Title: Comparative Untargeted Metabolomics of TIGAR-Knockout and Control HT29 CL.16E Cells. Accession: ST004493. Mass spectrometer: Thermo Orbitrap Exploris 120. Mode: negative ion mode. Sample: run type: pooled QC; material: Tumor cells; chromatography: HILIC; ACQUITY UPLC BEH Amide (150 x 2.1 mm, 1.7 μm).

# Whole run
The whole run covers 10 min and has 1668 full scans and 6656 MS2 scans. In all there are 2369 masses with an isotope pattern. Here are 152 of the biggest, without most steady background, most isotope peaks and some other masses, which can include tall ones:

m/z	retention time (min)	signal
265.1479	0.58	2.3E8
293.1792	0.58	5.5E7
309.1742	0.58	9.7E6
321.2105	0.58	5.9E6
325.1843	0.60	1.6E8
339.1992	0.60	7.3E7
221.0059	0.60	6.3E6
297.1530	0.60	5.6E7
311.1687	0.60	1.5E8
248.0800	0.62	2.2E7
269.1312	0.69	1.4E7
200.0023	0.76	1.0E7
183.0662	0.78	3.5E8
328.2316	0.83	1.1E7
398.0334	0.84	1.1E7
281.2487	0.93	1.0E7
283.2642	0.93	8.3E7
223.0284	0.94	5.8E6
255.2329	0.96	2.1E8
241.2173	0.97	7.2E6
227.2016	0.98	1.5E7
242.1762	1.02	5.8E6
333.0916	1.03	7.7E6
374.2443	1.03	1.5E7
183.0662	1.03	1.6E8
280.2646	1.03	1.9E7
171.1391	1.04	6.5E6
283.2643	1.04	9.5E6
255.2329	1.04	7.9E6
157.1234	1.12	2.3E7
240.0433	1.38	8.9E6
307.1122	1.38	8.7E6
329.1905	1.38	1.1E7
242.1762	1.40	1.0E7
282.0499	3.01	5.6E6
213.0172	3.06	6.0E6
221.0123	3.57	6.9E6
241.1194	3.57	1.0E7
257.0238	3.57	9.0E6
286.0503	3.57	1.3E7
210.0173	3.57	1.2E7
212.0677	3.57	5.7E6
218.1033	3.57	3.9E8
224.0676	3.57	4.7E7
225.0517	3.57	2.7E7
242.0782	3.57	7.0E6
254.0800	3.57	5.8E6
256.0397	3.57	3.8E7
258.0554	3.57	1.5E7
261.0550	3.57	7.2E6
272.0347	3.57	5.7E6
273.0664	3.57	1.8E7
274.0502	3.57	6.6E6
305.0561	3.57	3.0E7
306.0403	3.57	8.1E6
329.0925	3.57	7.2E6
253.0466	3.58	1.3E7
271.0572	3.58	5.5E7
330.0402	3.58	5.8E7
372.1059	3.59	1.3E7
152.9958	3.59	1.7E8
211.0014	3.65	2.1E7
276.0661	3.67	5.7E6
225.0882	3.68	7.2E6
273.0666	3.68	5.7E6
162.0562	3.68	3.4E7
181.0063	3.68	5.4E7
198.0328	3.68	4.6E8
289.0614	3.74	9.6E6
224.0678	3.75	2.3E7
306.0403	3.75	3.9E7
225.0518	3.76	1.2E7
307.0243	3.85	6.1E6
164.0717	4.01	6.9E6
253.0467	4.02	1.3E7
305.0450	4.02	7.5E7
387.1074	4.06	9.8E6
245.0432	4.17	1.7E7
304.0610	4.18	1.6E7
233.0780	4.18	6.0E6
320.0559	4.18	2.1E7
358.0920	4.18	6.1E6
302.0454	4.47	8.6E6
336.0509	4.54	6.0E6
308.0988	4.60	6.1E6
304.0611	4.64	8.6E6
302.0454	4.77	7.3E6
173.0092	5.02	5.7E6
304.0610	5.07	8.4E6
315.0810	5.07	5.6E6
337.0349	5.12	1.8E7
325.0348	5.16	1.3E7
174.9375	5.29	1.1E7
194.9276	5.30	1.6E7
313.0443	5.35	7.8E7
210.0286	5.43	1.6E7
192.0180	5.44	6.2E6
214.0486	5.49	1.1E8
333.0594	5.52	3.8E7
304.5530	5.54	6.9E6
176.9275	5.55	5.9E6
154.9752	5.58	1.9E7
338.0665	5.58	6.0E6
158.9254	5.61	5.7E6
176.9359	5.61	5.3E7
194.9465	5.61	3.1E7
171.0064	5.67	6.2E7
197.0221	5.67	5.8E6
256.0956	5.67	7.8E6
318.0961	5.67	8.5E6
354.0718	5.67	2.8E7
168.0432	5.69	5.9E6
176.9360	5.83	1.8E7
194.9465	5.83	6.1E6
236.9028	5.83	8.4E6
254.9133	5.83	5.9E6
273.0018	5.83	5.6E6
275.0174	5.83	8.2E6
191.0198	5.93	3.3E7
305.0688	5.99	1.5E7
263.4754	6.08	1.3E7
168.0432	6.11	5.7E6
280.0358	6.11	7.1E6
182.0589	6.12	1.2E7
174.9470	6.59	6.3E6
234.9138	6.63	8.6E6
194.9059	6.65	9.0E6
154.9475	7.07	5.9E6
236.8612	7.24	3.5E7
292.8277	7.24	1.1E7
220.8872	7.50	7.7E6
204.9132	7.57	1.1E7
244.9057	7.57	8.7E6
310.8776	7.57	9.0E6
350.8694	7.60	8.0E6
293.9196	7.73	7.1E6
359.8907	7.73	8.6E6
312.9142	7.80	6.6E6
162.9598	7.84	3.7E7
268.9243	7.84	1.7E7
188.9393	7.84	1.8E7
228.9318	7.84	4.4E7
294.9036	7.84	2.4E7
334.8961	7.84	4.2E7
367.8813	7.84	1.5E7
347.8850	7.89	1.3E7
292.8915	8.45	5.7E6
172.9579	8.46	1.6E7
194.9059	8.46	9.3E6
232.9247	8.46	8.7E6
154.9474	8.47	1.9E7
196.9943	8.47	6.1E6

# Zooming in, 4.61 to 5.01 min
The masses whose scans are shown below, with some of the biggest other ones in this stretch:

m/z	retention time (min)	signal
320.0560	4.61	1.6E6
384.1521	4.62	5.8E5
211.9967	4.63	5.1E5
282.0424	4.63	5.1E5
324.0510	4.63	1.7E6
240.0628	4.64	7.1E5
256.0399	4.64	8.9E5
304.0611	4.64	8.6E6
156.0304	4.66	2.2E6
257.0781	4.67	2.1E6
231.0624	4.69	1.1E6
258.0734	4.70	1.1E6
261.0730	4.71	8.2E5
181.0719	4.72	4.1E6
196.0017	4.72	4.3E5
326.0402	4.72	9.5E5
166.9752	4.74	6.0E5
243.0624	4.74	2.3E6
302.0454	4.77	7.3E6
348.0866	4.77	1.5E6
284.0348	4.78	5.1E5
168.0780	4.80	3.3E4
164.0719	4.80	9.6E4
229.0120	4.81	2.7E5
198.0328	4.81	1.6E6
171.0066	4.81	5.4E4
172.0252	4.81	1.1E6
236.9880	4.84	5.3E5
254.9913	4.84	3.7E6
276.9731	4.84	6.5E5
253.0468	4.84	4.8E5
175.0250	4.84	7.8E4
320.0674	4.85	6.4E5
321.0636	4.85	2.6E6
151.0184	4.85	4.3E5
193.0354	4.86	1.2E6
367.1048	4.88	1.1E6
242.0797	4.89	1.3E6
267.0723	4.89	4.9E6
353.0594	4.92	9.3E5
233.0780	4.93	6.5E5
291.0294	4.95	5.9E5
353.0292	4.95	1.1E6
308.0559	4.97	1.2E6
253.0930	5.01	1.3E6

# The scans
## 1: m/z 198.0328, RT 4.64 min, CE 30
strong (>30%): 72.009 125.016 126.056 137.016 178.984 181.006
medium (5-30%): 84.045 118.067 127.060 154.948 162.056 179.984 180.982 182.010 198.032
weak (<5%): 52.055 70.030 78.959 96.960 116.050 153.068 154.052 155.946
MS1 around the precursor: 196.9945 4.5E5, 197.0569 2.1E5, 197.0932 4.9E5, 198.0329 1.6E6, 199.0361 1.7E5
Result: C9H9ClNO2-; most likely C9H10ClNO2 as [M-H]-. No structure assigned. Estimated probability 0.99. Likely class: Carboxylic acids and derivatives.
Annotated peaks:
  198.032 C9H9ClNO2- (precursor)
  181.006 C9H6ClO2- (NH3 lost)
  162.056 C9H8NO2- (HCl lost)
  137.016 C8H6Cl- (CH3NO2 lost)
  126.056 C6H8NO2- (C3HCl lost)
  125.016 C7H6Cl- (C2H3NO2 lost)
  118.067 C8H8N- (CHClO2 lost)
  84.045 C4H6NO-
  72.009 C2H2NO2-
Ranked candidates for C9H10ClNO2 [M-H]-:
  2-Chloro-phenylalanine, NC(Cc1ccccc1Cl)C(=O)O (59%)
  3-chloro-phenylalanine, NC(Cc1cccc(Cl)c1)C(=O)O (4%)
  other (37%)

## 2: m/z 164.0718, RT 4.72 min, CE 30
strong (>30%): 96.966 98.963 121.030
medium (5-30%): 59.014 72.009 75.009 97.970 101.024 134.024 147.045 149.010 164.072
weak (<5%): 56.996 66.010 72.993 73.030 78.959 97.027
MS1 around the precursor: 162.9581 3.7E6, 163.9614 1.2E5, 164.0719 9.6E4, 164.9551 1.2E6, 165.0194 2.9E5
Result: Tentatively Phenylalanine, NC(Cc1ccccc1)C(=O)O or a related isomer (C9H11NO2, [M-H]-). Estimated probability 0.60. The spectrum may be mixed.
Annotated peaks:
  164.072 C9H10NO2- (precursor)
  147.045 C9H7O2- (NH3 lost)
  121.030 C7H5O2- (C2H5N lost)
  72.009 C2H2NO2- (C7H8 lost)
  59.014 C2H3O2-
Ranked candidates for C9H11NO2 [M-H]-:
  Phenylalanine, NC(Cc1ccccc1)C(=O)O (47%)
  other (53%)

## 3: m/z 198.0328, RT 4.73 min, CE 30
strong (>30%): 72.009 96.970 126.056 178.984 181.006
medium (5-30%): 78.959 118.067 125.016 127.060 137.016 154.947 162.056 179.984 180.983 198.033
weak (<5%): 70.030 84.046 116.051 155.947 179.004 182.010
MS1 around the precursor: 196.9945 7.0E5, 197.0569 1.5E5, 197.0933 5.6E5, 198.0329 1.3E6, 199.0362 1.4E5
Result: C9H9ClNO2-; most likely C9H10ClNO2 as [M-H]-. No structure assigned. Estimated probability 0.99.
Annotated peaks:
  198.033 C9H9ClNO2- (precursor)
  181.006 C9H6ClO2- (NH3 lost)
  162.056 C9H8NO2- (HCl lost)
  137.016 C8H6Cl- (CH3NO2 lost)
  126.056 C6H8NO2- (C3HCl lost)
  125.016 C7H6Cl- (C2H3NO2 lost)
  118.067 C8H8N- (CHClO2 lost)
  116.051 C8H6N- (CH3ClO2 lost)
  78.959 CClO2-
  72.009 C2H2NO2-
Ranked candidates for C9H10ClNO2 [M-H]-:
  2-Chloro-phenylalanine, NC(Cc1ccccc1Cl)C(=O)O (58%)
  3-chloro-phenylalanine, NC(Cc1cccc(Cl)c1)C(=O)O (4%)
  other (38%)

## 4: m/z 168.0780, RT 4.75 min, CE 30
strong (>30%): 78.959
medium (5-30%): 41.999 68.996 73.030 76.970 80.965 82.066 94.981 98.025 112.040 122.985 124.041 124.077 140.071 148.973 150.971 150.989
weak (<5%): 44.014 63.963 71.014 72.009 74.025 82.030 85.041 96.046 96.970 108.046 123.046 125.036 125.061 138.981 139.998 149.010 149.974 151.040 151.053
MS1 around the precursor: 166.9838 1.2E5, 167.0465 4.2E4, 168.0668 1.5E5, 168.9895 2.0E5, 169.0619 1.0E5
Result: Ion formula probably C7H10N3O2-. The spectrum may be mixed.

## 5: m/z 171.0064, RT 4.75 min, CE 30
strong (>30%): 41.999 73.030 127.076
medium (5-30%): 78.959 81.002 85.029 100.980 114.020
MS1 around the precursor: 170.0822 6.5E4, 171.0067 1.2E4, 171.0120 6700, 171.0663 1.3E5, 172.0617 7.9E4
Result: C3H8O6P-; most likely C3H9O6P as [M-H]-. No structure assigned. Some main peaks are unassigned, so the spectrum may be mixed. The spectrum may be mixed.

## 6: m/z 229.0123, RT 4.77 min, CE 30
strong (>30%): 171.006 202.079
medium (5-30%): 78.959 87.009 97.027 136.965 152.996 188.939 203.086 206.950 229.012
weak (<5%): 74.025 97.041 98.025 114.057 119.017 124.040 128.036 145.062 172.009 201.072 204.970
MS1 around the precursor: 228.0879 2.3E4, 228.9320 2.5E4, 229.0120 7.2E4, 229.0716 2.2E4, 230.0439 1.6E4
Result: Ion formula probably C5H10O8P-. Estimated probability 0.58.
Annotated peaks:
  229.012 C5H10O8P- (precursor)
  171.006 C3H8O6P- (C2H2O2 lost)
  152.996 C3H6O5P- (C2H4O3 lost)
  136.965 C2H2O5P- (C3H8O3 lost)
  87.009 C3H3O3-
  78.959 O3P-

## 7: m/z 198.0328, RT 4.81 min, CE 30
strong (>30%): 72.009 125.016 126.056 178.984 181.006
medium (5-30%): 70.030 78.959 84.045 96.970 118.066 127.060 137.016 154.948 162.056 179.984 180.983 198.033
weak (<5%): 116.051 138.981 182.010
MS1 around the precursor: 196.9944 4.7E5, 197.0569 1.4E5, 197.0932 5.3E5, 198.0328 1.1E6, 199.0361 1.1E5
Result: C9H9ClNO2-; most likely C9H10ClNO2 as [M-H]-. No structure assigned. Estimated probability 0.99.
Annotated peaks:
  198.033 C9H9ClNO2- (precursor)
  181.006 C9H6ClO2- (NH3 lost)
  162.056 C9H8NO2- (HCl lost)
  137.016 C8H6Cl- (CH3NO2 lost)
  126.056 C6H8NO2- (C3HCl lost)
  125.016 C7H6Cl- (C2H3NO2 lost)
  118.066 C8H8N- (CHClO2 lost)
  116.051 C8H6N- (CH3ClO2 lost)
  84.045 C4H6NO-
  78.959 CClO2-
  72.009 C2H2NO2-
  70.030 C3H4NO-
Ranked candidates for C9H10ClNO2 [M-H]-:
  2-Chloro-phenylalanine, NC(Cc1ccccc1Cl)C(=O)O (58%)
  3-chloro-phenylalanine, NC(Cc1cccc(Cl)c1)C(=O)O (4%)
  other (38%)

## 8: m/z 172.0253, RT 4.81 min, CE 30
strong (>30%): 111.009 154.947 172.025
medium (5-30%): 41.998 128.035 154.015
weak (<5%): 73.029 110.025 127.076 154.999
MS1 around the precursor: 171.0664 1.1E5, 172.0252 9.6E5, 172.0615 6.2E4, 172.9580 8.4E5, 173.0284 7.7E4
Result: C6H6NO5-; most likely C6H7NO5 as [M-H]-. No structure assigned.

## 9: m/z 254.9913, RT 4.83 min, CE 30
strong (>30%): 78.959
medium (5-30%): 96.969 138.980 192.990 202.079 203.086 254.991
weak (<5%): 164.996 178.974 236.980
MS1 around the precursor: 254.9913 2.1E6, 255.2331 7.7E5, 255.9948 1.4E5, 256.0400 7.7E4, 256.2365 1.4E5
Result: C6H8O9P-; most likely C6H9O9P as [M-H]-. No structure assigned. Estimated probability 0.96.
Annotated peaks:
  254.991 C6H8O9P- (precursor)
  192.990 C5H6O6P- (CH2O3 lost)
  138.980 C2H4O5P-
  96.969 H2O4P-
  78.959 O3P-

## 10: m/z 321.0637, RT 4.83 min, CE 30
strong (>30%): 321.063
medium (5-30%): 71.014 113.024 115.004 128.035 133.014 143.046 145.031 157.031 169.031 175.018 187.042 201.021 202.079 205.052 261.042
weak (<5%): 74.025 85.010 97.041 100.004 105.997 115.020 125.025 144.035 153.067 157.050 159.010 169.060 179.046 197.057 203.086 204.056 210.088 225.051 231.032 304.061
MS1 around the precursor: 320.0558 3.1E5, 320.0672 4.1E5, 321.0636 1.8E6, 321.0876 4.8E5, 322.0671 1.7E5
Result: Mass differences fit C2H4O2 to 261.042, C6H10O5 to 159.010, C6H8O6 to 145.031. Small ions: 153.067 C7H9N2O2-, 143.046 C5H7N2O3-, 128.035 C5H6NO3-, 125.025 C6H5O3-, 115.004 C4H3O4-, 113.024 C5H5O3-, 100.004 C3H2NO3-, 97.041 C4H5N2O-, 74.025 C2H4NO2-, 71.014 C3H3O2-. Possible markers: 113.024 (hexuronic acid or hexose fragment), 74.025 (glycinate).

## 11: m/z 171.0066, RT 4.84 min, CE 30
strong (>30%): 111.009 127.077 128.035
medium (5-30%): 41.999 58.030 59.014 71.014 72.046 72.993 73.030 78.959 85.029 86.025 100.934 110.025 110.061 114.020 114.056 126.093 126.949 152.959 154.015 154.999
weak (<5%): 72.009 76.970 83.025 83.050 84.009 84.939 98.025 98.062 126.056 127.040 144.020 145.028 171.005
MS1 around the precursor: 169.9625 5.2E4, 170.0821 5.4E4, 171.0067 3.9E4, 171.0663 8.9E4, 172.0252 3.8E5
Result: Ion formula probably C3H8O6P-. Some main peaks are unassigned, so the spectrum may be mixed. The spectrum may be mixed.

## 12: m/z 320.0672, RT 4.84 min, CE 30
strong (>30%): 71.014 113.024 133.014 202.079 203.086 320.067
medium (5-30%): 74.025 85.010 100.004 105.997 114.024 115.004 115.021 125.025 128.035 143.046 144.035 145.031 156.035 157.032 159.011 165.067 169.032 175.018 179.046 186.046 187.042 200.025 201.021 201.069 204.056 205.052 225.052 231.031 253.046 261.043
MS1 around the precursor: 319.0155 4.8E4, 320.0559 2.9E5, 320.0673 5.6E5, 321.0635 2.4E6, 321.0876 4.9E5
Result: Mass differences fit C6H8O6 to 144.035. Small ions: 143.046 C5H7N2O3-, 128.035 C5H6NO3-, 125.025 C6H5O3-, 115.004 C4H3O4-, 113.024 C5H5O3-, 100.004 C3H2NO3-, 74.025 C2H4NO2-, 71.014 C3H3O2-. Possible markers: 113.024 (hexuronic acid or hexose fragment).

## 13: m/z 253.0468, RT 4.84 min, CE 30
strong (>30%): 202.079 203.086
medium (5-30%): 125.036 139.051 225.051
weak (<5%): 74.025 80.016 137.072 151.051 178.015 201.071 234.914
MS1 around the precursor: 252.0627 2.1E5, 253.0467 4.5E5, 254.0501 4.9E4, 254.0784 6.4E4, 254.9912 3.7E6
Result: Ion formula C10H9N2O6-; adduct and structure open. This scan alone may not settle the call. Some main peaks are unassigned, so the spectrum may be mixed.

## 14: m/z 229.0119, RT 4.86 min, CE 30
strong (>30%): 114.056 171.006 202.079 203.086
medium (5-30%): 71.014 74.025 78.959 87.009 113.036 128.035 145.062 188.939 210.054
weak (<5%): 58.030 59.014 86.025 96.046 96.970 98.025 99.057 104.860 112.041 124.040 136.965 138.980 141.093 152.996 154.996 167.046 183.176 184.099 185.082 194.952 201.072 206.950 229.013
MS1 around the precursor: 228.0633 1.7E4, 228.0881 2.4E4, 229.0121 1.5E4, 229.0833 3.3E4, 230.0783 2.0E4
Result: Small ions: 113.036 C4H5N2O2-, 87.009 C3H3O3-, 74.025 C2H4NO2-, 71.014 C3H3O2-. The spectrum may be mixed.

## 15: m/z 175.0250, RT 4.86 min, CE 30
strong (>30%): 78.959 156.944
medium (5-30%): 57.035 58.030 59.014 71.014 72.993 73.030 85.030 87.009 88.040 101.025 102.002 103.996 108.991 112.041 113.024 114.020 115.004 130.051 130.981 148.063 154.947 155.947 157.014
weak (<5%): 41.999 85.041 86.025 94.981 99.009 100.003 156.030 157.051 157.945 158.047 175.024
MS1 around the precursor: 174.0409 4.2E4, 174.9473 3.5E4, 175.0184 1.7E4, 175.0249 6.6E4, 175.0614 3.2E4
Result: Ion formula probably C6H7O6-. Another ion of the same compound would help confirm this. Some main peaks are unassigned, so the spectrum may be mixed. The spectrum may be mixed.

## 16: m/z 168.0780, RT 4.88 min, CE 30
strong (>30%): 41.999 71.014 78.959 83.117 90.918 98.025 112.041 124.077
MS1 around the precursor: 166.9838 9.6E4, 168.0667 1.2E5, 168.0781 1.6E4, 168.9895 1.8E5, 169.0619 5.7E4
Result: C7H10N3O2-; most likely C7H11N3O2 as [M-H]-. No structure assigned. Estimated probability 0.95.
Annotated peaks:
  112.041 C5H6NO2- (C2H4N2 lost)
  98.025 C4H4NO2- (C3H6N2 lost)
  71.014 C3H3O2- (C4H7N3 lost)
  41.999 CNO-
Ranked candidates for C7H11N3O2 [M-H]-:
  Ipronidazole, CC(C)c1ncc([N+](=O)[O-])n1C (12%)
  other (88%)

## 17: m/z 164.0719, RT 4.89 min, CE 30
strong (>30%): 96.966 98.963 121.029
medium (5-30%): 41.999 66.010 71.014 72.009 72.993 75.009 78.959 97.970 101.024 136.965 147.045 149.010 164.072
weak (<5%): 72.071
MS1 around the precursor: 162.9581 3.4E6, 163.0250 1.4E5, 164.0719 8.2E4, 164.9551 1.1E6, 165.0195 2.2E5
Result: Tentatively Phenylalanine, NC(Cc1ccccc1)C(=O)O or a related isomer (C9H11NO2, [M-H]-). The spectrum may be mixed.

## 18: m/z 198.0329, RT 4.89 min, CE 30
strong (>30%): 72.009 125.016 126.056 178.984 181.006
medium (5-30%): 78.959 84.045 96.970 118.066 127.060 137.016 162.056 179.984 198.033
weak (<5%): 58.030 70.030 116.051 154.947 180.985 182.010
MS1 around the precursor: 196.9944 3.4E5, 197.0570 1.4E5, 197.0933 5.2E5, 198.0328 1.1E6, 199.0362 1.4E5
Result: C9H9ClNO2-; most likely C9H10ClNO2 as [M-H]-. No structure assigned. Estimated probability 0.99. Likely class: Carboxylic acids and derivatives.
Annotated peaks:
  198.033 C9H9ClNO2- (precursor)
  181.006 C9H6ClO2- (NH3 lost)
  162.056 C9H8NO2- (HCl lost)
  137.016 C8H6Cl- (CH3NO2 lost)
  126.056 C6H8NO2- (C3HCl lost)
  125.016 C7H6Cl- (C2H3NO2 lost)
  118.066 C8H8N- (CHClO2 lost)
  116.051 C8H6N- (CH3ClO2 lost)
  84.045 C4H6NO-
  78.959 CClO2-
  72.009 C2H2NO2-
  70.030 C3H4NO-
Ranked candidates for C9H10ClNO2 [M-H]-:
  2-Chloro-phenylalanine, NC(Cc1ccccc1Cl)C(=O)O (59%)
  3-chloro-phenylalanine, NC(Cc1cccc(Cl)c1)C(=O)O (4%)
  other (37%)

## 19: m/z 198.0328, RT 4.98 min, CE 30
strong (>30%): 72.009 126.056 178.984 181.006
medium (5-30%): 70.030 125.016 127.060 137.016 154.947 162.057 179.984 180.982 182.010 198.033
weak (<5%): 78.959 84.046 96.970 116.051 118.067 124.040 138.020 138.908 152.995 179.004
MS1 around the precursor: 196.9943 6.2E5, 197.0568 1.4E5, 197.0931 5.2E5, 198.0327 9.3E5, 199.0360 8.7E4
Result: C9H9ClNO2-; most likely C9H10ClNO2 as [M-H]-. No structure assigned. Estimated probability 0.99.
Annotated peaks:
  198.033 C9H9ClNO2- (precursor)
  181.006 C9H6ClO2- (NH3 lost)
  162.057 C9H8NO2- (HCl lost)
  137.016 C8H6Cl- (CH3NO2 lost)
  126.056 C6H8NO2- (C3HCl lost)
  125.016 C7H6Cl- (C2H3NO2 lost)
  116.051 C8H6N- (CH3ClO2 lost)
  84.046 C4H6NO-
  72.009 C2H2NO2-
  70.030 C3H4NO-
Ranked candidates for C9H10ClNO2 [M-H]-:
  2-Chloro-phenylalanine, NC(Cc1ccccc1Cl)C(=O)O (59%)
  3-chloro-phenylalanine, NC(Cc1cccc(Cl)c1)C(=O)O (4%)
  other (37%)

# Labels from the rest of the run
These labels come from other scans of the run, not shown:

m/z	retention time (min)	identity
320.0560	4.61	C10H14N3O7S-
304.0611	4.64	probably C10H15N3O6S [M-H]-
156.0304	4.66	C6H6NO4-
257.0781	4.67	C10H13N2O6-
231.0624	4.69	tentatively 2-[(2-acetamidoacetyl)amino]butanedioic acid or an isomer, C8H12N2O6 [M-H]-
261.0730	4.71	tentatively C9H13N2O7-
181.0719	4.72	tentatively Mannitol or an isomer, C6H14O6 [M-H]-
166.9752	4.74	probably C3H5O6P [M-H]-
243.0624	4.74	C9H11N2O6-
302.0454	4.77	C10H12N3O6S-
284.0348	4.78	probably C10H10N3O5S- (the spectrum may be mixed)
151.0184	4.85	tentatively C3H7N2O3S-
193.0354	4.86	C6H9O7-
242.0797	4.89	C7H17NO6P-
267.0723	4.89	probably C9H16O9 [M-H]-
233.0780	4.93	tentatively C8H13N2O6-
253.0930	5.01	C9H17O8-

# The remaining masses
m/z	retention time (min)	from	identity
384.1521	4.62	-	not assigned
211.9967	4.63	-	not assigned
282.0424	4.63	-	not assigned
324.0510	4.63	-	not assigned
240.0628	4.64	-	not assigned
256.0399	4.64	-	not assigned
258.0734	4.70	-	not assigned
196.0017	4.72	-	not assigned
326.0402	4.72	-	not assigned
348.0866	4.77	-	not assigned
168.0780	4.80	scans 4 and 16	probably C7H11N3O2 [M-H]-
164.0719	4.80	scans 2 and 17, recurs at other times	tentatively Phenylalanine or an isomer, C9H11NO2 [M-H]- (the spectrum may be mixed) (perhaps background, or a peak's tail)
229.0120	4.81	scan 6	tentatively C5H10O8P-
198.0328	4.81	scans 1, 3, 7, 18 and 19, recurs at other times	probably C9H10ClNO2 [M-H]- (perhaps background, or a peak's tail)
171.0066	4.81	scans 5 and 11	probably C3H9O6P [M-H]- (the spectrum may be mixed)
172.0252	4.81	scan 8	probably C6H7NO5 [M-H]-
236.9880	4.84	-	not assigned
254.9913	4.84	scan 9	probably C6H9O9P [M-H]-
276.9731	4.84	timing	probably [M+Na-2H]- of the molecule that gives 254.9913 (C6H9O9P)
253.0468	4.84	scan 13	probably C10H9N2O6- (the spectrum may be mixed)
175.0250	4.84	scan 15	tentatively C6H7O6- (the spectrum may be mixed)
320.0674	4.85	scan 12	not assigned
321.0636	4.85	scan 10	not assigned
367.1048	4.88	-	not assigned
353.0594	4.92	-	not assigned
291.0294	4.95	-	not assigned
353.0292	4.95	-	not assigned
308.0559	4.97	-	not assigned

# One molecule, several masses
- At 4.84 min, 2 masses probably come from one molecule, C6H9O9P: 254.9913 [M-H]- and 276.9731 [M+Na-2H]-.